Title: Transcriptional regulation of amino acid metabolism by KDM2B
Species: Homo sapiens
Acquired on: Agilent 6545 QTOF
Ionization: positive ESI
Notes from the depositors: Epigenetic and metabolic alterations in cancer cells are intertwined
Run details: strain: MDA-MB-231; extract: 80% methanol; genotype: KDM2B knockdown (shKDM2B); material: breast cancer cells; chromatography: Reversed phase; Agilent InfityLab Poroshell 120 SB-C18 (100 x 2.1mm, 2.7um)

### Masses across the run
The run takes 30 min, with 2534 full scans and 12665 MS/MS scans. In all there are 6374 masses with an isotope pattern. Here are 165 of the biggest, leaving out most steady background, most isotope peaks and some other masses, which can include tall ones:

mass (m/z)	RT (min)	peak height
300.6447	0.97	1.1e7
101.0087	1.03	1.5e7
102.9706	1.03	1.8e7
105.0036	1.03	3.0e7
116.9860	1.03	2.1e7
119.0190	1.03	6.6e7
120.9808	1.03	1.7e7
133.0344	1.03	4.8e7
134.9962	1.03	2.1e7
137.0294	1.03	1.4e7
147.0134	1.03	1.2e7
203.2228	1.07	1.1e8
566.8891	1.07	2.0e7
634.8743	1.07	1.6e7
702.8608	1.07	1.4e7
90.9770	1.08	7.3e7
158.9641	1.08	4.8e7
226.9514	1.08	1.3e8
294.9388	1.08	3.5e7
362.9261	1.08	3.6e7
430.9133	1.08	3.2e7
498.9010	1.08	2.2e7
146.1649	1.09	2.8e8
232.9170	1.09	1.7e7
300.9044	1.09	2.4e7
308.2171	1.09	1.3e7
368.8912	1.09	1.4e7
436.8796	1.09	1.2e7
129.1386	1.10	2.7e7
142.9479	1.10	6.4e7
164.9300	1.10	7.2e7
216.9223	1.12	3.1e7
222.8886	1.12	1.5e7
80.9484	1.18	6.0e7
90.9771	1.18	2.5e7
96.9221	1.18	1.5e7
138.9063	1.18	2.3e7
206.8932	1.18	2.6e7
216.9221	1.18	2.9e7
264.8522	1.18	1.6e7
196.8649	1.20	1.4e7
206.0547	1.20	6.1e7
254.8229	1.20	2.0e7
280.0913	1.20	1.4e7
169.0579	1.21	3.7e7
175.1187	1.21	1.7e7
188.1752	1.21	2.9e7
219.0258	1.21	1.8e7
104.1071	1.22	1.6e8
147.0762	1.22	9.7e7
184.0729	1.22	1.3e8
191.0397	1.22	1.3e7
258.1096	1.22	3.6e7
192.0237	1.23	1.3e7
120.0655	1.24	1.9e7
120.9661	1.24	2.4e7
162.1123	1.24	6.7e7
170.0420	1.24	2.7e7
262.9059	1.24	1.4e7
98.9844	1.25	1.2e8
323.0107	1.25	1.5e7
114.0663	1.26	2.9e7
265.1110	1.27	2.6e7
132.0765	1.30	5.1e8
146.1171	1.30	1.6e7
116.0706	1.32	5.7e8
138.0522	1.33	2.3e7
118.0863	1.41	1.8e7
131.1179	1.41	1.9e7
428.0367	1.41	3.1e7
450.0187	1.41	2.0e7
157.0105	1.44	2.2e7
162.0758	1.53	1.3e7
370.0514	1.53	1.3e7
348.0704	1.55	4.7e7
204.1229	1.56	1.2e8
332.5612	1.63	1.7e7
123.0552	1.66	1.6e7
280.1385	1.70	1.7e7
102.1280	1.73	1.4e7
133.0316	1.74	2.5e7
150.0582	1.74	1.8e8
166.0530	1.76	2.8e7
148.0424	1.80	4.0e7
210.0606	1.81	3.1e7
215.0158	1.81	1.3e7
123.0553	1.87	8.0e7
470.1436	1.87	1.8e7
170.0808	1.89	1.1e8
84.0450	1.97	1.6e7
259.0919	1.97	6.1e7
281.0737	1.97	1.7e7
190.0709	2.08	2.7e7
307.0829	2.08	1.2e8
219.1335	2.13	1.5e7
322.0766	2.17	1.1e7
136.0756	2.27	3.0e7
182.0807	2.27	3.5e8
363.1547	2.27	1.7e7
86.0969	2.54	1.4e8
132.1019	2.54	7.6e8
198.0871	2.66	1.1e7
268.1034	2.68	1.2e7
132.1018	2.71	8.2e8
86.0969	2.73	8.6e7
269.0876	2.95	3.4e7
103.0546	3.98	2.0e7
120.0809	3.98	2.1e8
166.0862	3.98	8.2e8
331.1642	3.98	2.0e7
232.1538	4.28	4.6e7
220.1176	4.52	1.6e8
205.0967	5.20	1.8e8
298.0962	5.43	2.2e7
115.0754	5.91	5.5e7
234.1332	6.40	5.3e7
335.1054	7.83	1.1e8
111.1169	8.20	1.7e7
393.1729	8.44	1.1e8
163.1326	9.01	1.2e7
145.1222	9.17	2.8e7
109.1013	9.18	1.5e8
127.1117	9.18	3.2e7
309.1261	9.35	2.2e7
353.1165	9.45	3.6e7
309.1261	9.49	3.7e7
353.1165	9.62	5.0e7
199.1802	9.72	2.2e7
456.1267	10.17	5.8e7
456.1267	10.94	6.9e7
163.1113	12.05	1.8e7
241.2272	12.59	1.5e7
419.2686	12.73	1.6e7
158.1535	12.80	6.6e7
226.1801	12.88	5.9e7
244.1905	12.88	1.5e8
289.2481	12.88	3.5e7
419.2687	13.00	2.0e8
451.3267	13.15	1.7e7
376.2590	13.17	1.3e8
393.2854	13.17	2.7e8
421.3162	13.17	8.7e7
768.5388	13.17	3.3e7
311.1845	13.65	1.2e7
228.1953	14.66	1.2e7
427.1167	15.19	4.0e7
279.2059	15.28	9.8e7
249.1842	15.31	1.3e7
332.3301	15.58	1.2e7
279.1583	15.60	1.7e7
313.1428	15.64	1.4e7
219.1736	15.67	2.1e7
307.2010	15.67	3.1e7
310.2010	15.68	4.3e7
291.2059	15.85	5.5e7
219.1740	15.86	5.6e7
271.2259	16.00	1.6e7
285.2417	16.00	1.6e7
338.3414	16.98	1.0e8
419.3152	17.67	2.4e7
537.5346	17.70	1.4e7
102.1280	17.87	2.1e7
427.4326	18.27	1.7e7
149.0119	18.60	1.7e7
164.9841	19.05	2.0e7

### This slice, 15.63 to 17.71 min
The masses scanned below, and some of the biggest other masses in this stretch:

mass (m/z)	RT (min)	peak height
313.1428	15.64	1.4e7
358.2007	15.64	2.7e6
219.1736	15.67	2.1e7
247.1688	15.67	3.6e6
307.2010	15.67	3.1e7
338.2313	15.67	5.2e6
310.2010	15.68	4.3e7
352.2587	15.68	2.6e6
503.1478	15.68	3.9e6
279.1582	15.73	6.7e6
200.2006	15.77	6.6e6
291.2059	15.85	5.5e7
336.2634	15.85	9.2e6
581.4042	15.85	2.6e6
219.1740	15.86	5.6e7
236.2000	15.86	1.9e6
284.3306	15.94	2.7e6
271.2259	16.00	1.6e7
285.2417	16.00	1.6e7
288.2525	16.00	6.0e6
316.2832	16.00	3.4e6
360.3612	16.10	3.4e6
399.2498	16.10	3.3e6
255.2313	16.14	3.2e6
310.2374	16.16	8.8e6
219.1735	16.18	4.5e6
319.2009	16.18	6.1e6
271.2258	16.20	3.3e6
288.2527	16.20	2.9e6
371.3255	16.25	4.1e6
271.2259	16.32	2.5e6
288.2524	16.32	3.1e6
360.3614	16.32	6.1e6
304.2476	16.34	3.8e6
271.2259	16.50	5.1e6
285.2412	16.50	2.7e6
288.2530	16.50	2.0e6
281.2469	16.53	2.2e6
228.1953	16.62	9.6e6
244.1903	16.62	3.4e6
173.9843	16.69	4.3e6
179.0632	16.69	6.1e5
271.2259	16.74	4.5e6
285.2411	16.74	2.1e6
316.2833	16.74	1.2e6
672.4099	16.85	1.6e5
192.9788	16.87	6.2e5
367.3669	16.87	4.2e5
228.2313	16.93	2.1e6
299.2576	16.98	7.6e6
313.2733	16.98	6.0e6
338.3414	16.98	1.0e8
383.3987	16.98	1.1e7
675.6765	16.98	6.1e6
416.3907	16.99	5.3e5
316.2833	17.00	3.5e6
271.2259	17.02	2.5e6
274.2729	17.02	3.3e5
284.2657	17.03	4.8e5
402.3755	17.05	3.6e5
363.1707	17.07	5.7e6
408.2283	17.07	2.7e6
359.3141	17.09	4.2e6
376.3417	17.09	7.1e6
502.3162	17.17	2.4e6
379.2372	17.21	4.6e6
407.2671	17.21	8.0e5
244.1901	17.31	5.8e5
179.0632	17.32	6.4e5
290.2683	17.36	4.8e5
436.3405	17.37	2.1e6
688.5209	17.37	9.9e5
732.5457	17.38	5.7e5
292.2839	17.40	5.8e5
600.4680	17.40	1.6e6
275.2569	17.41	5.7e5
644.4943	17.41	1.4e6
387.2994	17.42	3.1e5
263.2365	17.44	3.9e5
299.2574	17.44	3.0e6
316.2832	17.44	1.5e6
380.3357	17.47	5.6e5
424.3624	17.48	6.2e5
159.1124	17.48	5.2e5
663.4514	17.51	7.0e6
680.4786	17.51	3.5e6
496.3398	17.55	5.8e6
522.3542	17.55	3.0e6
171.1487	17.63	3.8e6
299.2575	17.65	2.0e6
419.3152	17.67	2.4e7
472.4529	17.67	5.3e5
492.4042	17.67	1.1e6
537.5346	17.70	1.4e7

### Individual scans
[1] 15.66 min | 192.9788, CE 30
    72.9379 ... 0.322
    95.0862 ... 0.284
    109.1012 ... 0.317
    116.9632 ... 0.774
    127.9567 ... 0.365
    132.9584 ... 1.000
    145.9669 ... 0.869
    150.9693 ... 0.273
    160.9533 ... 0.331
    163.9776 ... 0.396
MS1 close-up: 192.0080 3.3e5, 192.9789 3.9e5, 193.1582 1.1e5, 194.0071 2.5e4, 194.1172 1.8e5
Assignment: Reads as inorganic or metal-containing ion. (p = 0.80)

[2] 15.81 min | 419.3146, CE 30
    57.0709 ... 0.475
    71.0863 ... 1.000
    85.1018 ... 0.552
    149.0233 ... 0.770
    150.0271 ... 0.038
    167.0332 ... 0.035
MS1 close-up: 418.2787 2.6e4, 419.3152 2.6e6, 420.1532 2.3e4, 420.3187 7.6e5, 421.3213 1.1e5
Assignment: By mass alone: 85.1018 C6H13+, 71.0863 C5H11+.

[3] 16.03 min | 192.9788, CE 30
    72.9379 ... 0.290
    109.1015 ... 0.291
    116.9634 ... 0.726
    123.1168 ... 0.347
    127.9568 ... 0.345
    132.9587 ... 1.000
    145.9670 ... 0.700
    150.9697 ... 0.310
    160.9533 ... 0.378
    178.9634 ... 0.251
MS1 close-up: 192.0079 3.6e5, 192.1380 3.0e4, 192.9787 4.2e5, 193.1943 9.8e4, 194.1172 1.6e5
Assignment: Reads as inorganic or metal-containing ion. (p = 0.80)

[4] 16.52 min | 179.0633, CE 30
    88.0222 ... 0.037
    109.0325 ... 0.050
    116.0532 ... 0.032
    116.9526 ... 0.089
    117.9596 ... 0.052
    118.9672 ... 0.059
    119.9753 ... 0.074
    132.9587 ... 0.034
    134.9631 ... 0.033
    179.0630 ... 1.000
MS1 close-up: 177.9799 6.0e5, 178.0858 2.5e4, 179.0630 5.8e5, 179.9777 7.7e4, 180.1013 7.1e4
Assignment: No confident match or formula.

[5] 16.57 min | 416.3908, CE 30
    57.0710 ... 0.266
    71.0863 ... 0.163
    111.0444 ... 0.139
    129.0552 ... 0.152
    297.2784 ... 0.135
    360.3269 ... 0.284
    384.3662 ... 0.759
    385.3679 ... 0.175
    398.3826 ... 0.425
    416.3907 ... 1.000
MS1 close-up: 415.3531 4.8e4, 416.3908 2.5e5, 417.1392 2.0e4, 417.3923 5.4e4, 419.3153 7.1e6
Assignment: Precursor loses H2O to 398.3826, CH4O to 384.3662. By mass alone: 129.0552 C6H9O3+, 111.0444 C6H7O2+, 71.0863 C5H11+.

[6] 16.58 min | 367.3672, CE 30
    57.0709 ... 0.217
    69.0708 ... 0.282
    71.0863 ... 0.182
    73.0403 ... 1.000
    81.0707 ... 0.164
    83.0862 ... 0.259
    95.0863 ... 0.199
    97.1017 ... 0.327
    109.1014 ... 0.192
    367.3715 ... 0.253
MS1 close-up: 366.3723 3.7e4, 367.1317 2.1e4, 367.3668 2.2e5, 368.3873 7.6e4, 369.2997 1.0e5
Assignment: Tentative composition C23H47N2O+. (p = 0.61).
Ranked candidates for C23H46N2O [M+H]+:
  [(Z)-docos-13-enyl]urea, CCCCCCCCC=CCCCCCCCCCCCCNC(N)=O, p=47%
  something else, p=53%
Annotated peaks:
  57.0709 C4H9+
  69.0708 C5H9+
  71.0863 C5H11+
  73.0403 C2H5N2O+
  81.0707 C6H9+
  83.0862 C6H11+
  95.0863 C7H11+
  97.1017 C7H13+
  109.1014 C8H13+
  367.3715 precursor

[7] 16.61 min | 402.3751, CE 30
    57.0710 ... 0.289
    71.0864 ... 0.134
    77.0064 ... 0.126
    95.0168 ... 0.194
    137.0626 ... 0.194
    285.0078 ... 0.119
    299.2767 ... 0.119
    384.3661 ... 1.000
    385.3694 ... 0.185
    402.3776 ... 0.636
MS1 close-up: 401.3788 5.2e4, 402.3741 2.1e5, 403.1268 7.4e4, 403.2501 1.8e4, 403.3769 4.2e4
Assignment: Ranked ion formulas (unconfirmed): C24H52NOS+, score 0.13. Precursor loses H2O to 384.3661.

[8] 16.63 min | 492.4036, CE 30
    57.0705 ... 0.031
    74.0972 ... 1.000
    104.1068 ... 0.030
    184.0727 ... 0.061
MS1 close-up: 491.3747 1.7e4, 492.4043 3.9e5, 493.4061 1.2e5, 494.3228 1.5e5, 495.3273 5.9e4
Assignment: Tentative composition C30H54NO4+. (p = 0.82)

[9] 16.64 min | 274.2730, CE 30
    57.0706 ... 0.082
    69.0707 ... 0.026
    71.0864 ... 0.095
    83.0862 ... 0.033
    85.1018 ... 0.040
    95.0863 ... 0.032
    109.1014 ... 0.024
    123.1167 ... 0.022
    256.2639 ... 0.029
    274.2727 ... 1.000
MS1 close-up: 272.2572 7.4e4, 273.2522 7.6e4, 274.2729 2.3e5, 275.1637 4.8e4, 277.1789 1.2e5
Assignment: Precursor loses H2O to 256.2639. By mass alone: 85.1018 C6H13+, 57.0706 C4H9+.

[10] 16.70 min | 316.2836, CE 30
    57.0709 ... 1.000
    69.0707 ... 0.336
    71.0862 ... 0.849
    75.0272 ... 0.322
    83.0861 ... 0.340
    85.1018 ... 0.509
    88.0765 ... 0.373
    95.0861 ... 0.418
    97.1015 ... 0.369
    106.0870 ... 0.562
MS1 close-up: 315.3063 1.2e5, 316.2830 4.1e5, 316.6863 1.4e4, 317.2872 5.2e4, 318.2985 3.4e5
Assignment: The ion is C18H38NO3+. (p = 1.00).
Annotated peaks:
  57.0709 C4H9+
  69.0707 C5H9+
  71.0862 C5H11+
  83.0861 C6H11+
  85.1018 C6H13+
  95.0861 C7H11+
  97.1015 C7H13+

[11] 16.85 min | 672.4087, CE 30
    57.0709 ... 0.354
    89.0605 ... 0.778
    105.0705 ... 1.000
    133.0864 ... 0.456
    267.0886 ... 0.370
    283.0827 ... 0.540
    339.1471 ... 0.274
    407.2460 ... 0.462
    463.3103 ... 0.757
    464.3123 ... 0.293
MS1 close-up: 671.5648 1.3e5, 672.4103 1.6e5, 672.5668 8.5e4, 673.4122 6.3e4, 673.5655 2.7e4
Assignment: By mass alone: 133.0864 C6H13O3+, 105.0705 C8H9+, 89.0605 C4H9O2+. Often a marker: 133.0864 (polyethylene glycol unit), 89.0605 (polyethylene glycol unit); isomers are possible.

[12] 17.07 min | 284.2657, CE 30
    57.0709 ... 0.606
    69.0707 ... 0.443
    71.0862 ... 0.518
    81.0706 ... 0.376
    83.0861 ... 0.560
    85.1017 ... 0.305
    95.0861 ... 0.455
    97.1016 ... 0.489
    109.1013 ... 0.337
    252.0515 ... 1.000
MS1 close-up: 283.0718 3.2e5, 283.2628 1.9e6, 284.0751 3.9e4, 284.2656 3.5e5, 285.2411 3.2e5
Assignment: The ion is C18H35O2+. What was isolated is the M+1 isotope of that ion. (p = 0.94)

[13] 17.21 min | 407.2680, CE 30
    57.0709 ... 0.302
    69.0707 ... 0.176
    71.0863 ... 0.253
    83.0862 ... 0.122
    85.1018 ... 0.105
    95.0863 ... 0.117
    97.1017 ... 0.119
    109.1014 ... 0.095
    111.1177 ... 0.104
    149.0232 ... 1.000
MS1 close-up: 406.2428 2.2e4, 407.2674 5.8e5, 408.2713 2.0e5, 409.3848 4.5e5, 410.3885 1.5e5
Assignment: By mass alone: 111.1177 C8H15+, 109.1014 C8H13+, 97.1017 C7H13+, 95.0863 C7H11+, 85.1018 C6H13+, 83.0862 C6H11+, 71.0863 C5H11+, 69.0707 C5H9+.

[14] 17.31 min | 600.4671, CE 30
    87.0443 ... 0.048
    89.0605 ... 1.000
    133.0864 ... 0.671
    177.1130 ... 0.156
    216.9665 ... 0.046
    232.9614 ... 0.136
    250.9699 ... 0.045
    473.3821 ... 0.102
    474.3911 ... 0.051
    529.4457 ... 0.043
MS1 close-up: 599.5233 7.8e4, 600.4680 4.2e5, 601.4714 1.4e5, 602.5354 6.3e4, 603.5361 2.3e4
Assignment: [M+NH4]+ of C30H62O10; probably Polidocanol, CCCCCCCCCCCCOCCOCCOCCOCCOCCOCCOCCOCCOCCO or a near isomer. (p = 0.84). Likely class: Organooxygen compounds.
Annotated peaks:
  87.0443 C4H7O2+
  89.0605 C4H9O2+
  133.0864 C6H13O3+
  177.1130 C8H17O4+

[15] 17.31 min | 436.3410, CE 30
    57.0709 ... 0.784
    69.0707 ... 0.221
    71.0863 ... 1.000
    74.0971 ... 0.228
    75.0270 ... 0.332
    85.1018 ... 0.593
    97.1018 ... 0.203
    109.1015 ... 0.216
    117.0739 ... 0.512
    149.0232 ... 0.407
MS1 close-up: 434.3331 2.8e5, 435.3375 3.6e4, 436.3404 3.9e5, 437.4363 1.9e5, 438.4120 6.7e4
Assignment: Tentative composition C26H46NO4+. (p = 0.86).
Annotated peaks:
  57.0709 C4H9+
  69.0707 C5H9+
  71.0863 C5H11+
  74.0971 C4H12N+
  85.1018 C6H13+
  97.1018 C7H13+
  109.1015 C8H13+
  149.0232 C8H5O3+

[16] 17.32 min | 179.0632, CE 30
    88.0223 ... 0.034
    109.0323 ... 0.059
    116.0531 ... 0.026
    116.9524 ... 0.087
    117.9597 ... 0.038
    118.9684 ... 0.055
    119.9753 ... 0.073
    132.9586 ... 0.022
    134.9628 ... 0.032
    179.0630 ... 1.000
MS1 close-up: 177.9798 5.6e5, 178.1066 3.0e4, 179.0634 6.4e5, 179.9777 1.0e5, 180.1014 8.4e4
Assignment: No confident match or formula.

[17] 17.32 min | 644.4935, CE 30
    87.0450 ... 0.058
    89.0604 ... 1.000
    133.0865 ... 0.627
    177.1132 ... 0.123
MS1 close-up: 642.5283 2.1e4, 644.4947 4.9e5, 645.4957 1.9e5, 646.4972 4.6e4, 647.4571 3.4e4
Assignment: C32H70NO11+; most likely C32H66O11 as [M+NH4]+. No structure assigned. (p = 0.88). Likely class: Organooxygen compounds.
Ranked candidates for C32H66O11 [M+NH4]+:
  CCCCCCCCCCCCOCCOCCOCCOCCOCCOCCOCCOCCOCCOCCO, p=37%
  CC(C)CC(C)CC(CC(C)C)OCCOCCOCCOCCOCCOCCOCCOCCOCCOCCO, p=6%
  CCCCCCCCCCC(C)OCCOCCOCCOCCOCCOCCOCCOCCOCCOCCO (in silico), p=4%
  something else, p=53%
Annotated peaks:
  87.0450 C4H7O2+
  89.0604 C4H9O2+
  133.0865 C6H13O3+
  177.1132 C8H17O4+

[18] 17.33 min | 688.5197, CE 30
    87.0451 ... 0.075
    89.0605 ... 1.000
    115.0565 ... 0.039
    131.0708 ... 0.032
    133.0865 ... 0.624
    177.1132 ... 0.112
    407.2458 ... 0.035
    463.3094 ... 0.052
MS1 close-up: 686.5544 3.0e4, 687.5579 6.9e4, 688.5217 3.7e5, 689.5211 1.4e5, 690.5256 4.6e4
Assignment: C34H74NO12+; most likely C34H70O12 as [M+NH4]+. No structure assigned. (p = 0.86). Likely class: Organooxygen compounds.
Ranked candidates for C34H70O12 [M+NH4]+:
  CCCCCCCCCCCCOCCOCCOCCOCCOCCOCCOCCOCCOCCOCCOCCO, p=36%
  CCCCCCCCCCC(C)OCCOCCOCCOCCOCCOCCOCCOCCOCCOCCOCCO (in silico), p=4%
  something else, p=60%
Annotated peaks:
  87.0451 C4H7O2+
  89.0605 C4H9O2+
  133.0865 C6H13O3+
  177.1132 C8H17O4+

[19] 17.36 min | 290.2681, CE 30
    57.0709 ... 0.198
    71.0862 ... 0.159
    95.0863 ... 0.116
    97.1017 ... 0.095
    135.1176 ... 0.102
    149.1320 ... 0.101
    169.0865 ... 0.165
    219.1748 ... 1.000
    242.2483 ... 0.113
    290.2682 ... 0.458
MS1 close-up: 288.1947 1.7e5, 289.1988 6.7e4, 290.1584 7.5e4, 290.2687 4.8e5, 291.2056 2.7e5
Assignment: The ion is C16H36NO3+. Another ion of the same compound would help confirm this.

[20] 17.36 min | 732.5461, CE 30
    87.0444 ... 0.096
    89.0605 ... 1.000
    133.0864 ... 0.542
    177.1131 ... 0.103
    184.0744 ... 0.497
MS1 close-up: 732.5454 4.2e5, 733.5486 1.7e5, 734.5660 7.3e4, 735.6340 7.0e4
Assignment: By mass alone: 133.0864 C6H13O3+, 89.0605 C4H9O2+, 87.0444 C4H7O2+. Often a marker: 133.0864 (polyethylene glycol unit), 89.0605 (polyethylene glycol unit); isomers are possible.

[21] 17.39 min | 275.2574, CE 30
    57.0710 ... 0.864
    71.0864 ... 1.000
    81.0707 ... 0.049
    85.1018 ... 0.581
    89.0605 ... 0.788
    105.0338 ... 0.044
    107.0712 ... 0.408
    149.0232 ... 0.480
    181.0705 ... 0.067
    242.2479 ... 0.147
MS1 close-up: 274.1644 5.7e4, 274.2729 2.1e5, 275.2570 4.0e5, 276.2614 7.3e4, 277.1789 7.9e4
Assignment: [M+H]+ of C16H34O3; probably 2-(2-dodecoxyethoxy)ethanol, CCCCCCCCCCCCOCCOCCO or a near isomer. (p = 0.75). Likely class: Organooxygen compounds.
Annotated peaks:
  57.0710 C4H9+
  71.0864 C5H11+
  81.0707 C6H9+
  85.1018 C6H13+
  107.0712 C4H11O3+

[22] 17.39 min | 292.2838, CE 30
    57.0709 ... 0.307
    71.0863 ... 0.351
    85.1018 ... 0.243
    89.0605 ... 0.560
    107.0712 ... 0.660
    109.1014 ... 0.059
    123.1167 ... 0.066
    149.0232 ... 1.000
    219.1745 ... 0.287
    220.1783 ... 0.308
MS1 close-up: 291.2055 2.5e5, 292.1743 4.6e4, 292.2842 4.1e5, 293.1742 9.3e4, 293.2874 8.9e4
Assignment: Appears at about the same time as scan 21, and the two masses fit one molecule, C16H34O3, as [M+H]+ there and [M+NH4]+ here. That would make the ion C16H38NO3+.
Ranked candidates for C16H34O3 [M+NH4]+:
  2-(2-dodecoxyethoxy)ethanol, CCCCCCCCCCCCOCCOCCO, p=14%
  2-[2-(9-methylundecoxy)ethoxy]ethanol, CCC(C)CCCCCCCCOCCOCCO, p=3%
  something else, p=83%
Annotated peaks:
  57.0709 C4H9+
  71.0863 C5H11+
  85.1018 C6H13+
  107.0712 C4H11O3+
  109.1014 C8H13+
  123.1167 C9H15+

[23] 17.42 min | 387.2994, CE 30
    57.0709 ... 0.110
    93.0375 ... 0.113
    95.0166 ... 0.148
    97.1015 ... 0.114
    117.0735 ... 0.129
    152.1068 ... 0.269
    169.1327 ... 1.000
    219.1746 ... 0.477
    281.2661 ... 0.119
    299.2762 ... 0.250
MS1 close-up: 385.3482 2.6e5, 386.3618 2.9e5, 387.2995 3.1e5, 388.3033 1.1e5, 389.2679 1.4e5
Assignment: By mass alone: 97.1015 C7H13+.

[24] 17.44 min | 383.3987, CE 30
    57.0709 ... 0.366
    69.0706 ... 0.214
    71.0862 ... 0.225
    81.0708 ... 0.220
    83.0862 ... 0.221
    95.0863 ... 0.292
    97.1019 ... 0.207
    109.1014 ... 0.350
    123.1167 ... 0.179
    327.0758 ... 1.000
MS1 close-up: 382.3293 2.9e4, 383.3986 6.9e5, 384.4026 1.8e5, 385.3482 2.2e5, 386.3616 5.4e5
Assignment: By mass alone: 109.1014 C8H13+, 97.1019 C7H13+, 95.0863 C7H11+, 83.0862 C6H11+, 71.0862 C5H11+, 69.0706 C5H9+.

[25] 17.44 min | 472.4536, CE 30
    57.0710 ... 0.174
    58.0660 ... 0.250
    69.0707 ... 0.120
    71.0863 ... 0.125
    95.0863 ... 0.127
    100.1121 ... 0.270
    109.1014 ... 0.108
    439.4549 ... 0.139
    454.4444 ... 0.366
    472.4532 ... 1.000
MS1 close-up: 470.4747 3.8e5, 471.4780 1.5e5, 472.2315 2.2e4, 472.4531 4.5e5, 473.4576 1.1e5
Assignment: By mass alone: 109.1014 C8H13+, 100.1121 C6H14N+, 95.0863 C7H11+, 71.0863 C5H11+.

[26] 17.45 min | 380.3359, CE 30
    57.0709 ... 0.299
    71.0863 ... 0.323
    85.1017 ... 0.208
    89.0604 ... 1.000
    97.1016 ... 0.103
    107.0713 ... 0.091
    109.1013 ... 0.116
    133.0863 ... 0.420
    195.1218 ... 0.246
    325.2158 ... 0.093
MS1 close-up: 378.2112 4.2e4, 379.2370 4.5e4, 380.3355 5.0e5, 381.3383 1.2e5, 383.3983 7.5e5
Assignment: [M+NH4]+ of C20H42O5; probably 3,6,9,12-Tetraoxatetracosan-1-ol, CCCCCCCCCCCCOCCOCCOCCOCCO or a near isomer. (p = 0.78). Likely class: Organooxygen compounds.
Annotated peaks:
  57.0709 C4H9+
  71.0863 C5H11+
  85.1017 C6H13+
  97.1016 C7H13+
  107.0713 C4H11O3+
  109.1013 C8H13+

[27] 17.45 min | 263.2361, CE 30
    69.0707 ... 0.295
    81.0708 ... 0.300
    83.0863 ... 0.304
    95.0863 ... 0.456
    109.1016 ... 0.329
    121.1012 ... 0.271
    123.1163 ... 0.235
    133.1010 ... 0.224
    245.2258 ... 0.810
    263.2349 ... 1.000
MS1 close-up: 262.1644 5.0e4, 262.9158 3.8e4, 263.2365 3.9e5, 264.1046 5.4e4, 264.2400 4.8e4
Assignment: By mass alone: 121.1012 C9H13+, 109.1016 C8H13+, 95.0863 C7H11+, 83.0863 C6H11+.

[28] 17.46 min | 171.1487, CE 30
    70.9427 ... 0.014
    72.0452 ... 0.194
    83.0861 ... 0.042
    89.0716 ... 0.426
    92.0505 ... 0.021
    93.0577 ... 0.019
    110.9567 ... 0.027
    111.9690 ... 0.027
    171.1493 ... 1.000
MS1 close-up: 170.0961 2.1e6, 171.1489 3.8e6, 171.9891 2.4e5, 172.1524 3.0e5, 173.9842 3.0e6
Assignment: Tentatively 3-Cyclohexyl-1,1-dimethylurea, CN(C)C(=O)NC1CCCCC1 (C9H18N2O, [M+H]+). (p = 0.65).
Ranked candidates for C9H18N2O [M+H]+:
  3-Cyclohexyl-1,1-dimethylurea, CN(C)C(=O)NC1CCCCC1, p=65%
  something else, p=35%
Annotated peaks:
  72.0452 C3H6NO+ (C6H13N lost)
  83.0861 C6H11+ (C3H8N2O lost)
  89.0716 C3H9N2O+ (C6H10 lost)
  92.0505 C6H6N+
  171.1493 precursor

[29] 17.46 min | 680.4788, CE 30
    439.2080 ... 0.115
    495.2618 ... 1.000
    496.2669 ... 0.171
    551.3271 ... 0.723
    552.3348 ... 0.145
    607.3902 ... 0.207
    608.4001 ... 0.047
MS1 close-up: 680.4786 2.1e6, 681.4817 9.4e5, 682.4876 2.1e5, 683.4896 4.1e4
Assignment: Tentative composition C42H67NO4P+. A better scan would help confirm this.

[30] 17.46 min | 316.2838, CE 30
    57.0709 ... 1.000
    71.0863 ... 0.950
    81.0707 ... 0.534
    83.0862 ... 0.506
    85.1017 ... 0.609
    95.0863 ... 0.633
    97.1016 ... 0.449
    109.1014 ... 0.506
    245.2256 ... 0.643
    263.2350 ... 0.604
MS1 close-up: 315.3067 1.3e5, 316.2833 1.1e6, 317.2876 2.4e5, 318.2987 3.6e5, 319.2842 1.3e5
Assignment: C18H38NO3+; most likely C18H34O3 as [M+NH4]+. No structure assigned. (p = 0.76).
Annotated peaks:
  57.0709 C4H9+
  71.0863 C5H11+
  81.0707 C6H9+
  83.0862 C6H11+
  85.1017 C6H13+
  95.0863 C7H11+
  97.1016 C7H13+
  109.1014 C8H13+

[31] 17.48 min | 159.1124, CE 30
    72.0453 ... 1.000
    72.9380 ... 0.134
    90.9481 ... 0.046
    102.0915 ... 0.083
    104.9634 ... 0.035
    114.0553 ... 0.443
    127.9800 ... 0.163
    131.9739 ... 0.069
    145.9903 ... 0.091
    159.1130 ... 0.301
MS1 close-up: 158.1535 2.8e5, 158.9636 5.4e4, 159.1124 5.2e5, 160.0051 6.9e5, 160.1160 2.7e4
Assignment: Tentatively N,N-dimethylmorpholine-4-carboxamide, CN(C)C(=O)N1CCOCC1 (C7H14N2O2, [M+H]+). (p = 0.55).
Ranked candidates for C7H14N2O2 [M+H]+:
  N,N-dimethylmorpholine-4-carboxamide, CN(C)C(=O)N1CCOCC1, p=55%
  something else, p=45%
Annotated peaks:
  72.0453 C3H6NO+ (C4H9NO lost)
  102.0915 C5H12NO+ (C2H3NO lost)
  114.0553 C5H8NO2+ (C2H7N lost)
  159.1130 precursor

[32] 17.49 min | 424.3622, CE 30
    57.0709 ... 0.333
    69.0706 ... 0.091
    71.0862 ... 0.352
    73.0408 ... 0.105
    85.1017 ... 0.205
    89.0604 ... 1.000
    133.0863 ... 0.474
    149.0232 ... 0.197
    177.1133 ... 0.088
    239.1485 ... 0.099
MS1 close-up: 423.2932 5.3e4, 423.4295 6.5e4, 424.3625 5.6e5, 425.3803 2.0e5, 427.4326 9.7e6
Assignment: [M+NH4]+ of C22H46O6; probably Laureth-5, CCCCCCCCCCCCOCCOCCOCCOCCOCCO or a near isomer. (p = 0.83). Likely class: Organooxygen compounds.
Ranked candidates for C22H46O6 [M+NH4]+:
  Laureth-5, CCCCCCCCCCCCOCCOCCOCCOCCOCCO, p=37%
  CCCCCCCCC(C)CCOCCOCCOCCOCCOCCO, p=5%
  something else, p=58%
Annotated peaks:
  57.0709 C4H9+
  69.0706 C5H9+
  71.0862 C5H11+
  85.1017 C6H13+

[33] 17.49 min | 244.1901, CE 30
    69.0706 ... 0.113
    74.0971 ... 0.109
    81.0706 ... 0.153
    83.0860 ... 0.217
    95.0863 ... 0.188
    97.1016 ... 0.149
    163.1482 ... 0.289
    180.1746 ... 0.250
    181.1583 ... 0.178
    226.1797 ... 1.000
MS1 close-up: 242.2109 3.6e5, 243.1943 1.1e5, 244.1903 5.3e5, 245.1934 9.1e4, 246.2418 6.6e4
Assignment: C13H26NO3+; most likely C13H25NO3 as [M+H]+. No structure assigned. (p = 0.96). Likely class: Fatty Acyls.
Ranked candidates for C13H25NO3 [M+H]+:
  13-amino-13-oxotridecanoic acid, NC(=O)CCCCCCCCCCCC(=O)O (in silico), p=21%
  something else, p=79%
Annotated peaks:
  69.0706 C5H9+
  74.0971 C4H12N+
  81.0706 C6H9+
  83.0860 C6H11+
  95.0863 C7H11+
  97.1016 C7H13+
  163.1482 C12H19+
  180.1746 C12H22N+ (CH2O2 + H2O lost)

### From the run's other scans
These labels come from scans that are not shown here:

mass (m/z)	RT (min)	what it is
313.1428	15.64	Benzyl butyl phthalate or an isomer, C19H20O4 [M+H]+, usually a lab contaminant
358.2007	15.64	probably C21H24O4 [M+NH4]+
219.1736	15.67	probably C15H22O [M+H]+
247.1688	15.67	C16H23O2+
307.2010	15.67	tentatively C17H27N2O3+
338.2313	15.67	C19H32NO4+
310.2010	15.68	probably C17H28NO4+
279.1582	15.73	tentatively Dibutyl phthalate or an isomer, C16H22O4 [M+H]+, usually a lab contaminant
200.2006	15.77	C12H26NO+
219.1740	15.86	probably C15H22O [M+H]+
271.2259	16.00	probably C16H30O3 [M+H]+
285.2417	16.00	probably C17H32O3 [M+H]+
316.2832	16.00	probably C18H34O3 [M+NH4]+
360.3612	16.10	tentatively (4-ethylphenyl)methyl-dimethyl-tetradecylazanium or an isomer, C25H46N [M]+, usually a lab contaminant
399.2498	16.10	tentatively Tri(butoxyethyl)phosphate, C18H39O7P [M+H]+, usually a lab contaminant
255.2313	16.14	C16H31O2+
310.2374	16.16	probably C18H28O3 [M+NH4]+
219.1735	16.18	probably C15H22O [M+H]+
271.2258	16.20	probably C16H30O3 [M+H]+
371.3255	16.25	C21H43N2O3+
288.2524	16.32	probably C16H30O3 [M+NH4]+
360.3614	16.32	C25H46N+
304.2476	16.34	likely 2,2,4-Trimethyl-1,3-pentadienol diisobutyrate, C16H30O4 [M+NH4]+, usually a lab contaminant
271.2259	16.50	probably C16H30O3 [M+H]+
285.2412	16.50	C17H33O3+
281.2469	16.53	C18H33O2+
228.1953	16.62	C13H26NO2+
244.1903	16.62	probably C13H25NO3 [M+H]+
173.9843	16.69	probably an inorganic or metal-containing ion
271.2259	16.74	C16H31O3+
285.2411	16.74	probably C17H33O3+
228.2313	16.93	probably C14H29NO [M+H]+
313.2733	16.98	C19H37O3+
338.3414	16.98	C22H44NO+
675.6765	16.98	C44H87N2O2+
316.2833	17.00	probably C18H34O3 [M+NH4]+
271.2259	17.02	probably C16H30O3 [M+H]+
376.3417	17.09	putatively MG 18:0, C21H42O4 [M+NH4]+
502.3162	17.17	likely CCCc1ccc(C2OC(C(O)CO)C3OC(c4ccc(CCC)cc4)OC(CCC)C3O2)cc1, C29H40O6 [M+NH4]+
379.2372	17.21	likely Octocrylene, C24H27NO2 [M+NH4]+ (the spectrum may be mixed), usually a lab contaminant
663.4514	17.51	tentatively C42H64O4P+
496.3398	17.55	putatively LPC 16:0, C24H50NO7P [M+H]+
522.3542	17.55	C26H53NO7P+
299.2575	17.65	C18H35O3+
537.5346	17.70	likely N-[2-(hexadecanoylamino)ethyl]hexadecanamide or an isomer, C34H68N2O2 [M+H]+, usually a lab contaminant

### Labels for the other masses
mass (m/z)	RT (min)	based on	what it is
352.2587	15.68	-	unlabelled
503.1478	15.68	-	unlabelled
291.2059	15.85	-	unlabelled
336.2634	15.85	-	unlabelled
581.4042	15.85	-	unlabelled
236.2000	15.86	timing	probably [M+NH4]+ of the molecule that gives 219.1740 (C15H22O)
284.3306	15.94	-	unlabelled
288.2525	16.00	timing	probably [M+NH4]+ of the molecule that gives 271.2259 (C16H30O3)
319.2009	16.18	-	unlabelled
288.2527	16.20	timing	probably [M+NH4]+ of the molecule that gives 271.2258 (C16H30O3)
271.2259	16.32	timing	probably [M+H]+ of the molecule that gives 288.2524 (C16H30O3)
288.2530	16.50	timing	probably [M+NH4]+ of the molecule that gives 271.2259 (C16H30O3)
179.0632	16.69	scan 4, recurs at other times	unlabelled (perhaps background, or a peak's tail)
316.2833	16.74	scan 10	C18H38NO3+
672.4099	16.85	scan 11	unlabelled
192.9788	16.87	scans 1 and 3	probably an inorganic or metal-containing ion
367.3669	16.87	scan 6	tentatively C23H47N2O+
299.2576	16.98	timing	probably [M+H]+ of the molecule that gives 316.2833 (C18H34O3)
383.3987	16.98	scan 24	unlabelled
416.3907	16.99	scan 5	unlabelled
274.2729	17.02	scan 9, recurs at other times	unlabelled (perhaps background, or a peak's tail)
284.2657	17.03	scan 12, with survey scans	probably an isotope peak of 283.2628
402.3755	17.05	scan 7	unlabelled
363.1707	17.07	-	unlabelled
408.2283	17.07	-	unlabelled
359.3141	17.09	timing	probably [M+H]+ of the molecule that gives 376.3417 (putatively MG 18:0)
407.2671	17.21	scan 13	unlabelled
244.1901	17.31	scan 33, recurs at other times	probably C13H25NO3 [M+H]+ (perhaps background, or a peak's tail)
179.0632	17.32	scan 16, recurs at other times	unlabelled (perhaps background, or a peak's tail)
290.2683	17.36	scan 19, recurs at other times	probably C16H36NO3+ (perhaps background, or a peak's tail)
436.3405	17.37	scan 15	tentatively C26H46NO4+
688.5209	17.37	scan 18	probably C34H70O12 [M+NH4]+
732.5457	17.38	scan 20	unlabelled
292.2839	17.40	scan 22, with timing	probably [M+NH4]+ of the molecule that gives 275.2569 (likely 2-(2-dodecoxyethoxy)ethanol or an isomer), usually a lab contaminant
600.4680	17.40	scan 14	likely Polidocanol or an isomer, C30H62O10 [M+NH4]+, usually a lab contaminant
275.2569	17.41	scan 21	likely 2-(2-dodecoxyethoxy)ethanol or an isomer, C16H34O3 [M+H]+, usually a lab contaminant
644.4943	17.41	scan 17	probably C32H66O11 [M+NH4]+
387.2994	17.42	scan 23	unlabelled
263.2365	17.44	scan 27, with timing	probably [M+H-2H2O]+ of the molecule that gives 316.2832 (C18H34O3)
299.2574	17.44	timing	probably [M+H]+ of the molecule that gives 316.2832 (C18H34O3)
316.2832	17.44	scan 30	probably C18H34O3 [M+NH4]+
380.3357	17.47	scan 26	likely 3,6,9,12-Tetraoxatetracosan-1-ol or an isomer, C20H42O5 [M+NH4]+, usually a lab contaminant
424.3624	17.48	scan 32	likely Laureth-5 or an isomer, C22H46O6 [M+NH4]+, usually a lab contaminant
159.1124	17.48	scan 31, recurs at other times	tentatively N,N-dimethylmorpholine-4-carboxamide, C7H14N2O2 [M+H]+ (perhaps background, or a peak's tail)
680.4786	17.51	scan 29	tentatively C42H67NO4P+
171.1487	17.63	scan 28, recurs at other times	tentatively 3-Cyclohexyl-1,1-dimethylurea, C9H18N2O [M+H]+ (perhaps background, or a peak's tail)
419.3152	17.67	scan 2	unlabelled
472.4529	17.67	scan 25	unlabelled
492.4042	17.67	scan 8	tentatively C30H54NO4+

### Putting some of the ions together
- At 15.86 min, 2 masses probably come from one molecule, C15H22O: 219.1740 [M+H]+ and 236.2000 [M+NH4]+.
- At 16.00 min, 2 masses probably come from one molecule, C16H30O3: 271.2259 [M+H]+ and 288.2525 [M+NH4]+.
- At 16.20 min, 2 masses probably come from one molecule, C16H30O3: 271.2258 [M+H]+ and 288.2527 [M+NH4]+.
- At 16.32 min, 2 masses probably come from one molecule, C16H30O3: 288.2524 [M+NH4]+ and 271.2259 [M+H]+.
- At 16.50 min, 2 masses probably come from one molecule, C16H30O3: 271.2259 [M+H]+ and 288.2530 [M+NH4]+.
- At 17.00 min, 2 masses probably come from one molecule, C18H34O3: 316.2833 [M+NH4]+ and 299.2576 [M+H]+.
- At 17.09 min, 2 masses probably come from one molecule, putatively MG 18:0 (C21H42O4): 376.3417 [M+NH4]+ and 359.3141 [M+H]+.
- At 17.41 min, 2 masses probably come from one molecule, likely 2-(2-dodecoxyethoxy)ethanol or an isomer (C16H34O3), usually a lab contaminant: 275.2569 [M+H]+ and 292.2839 [M+NH4]+.
- At 17.44 min, 3 masses probably come from one molecule, C18H34O3: 316.2832 [M+NH4]+, 299.2574 [M+H]+ and 263.2365 [M+H-2H2O]+.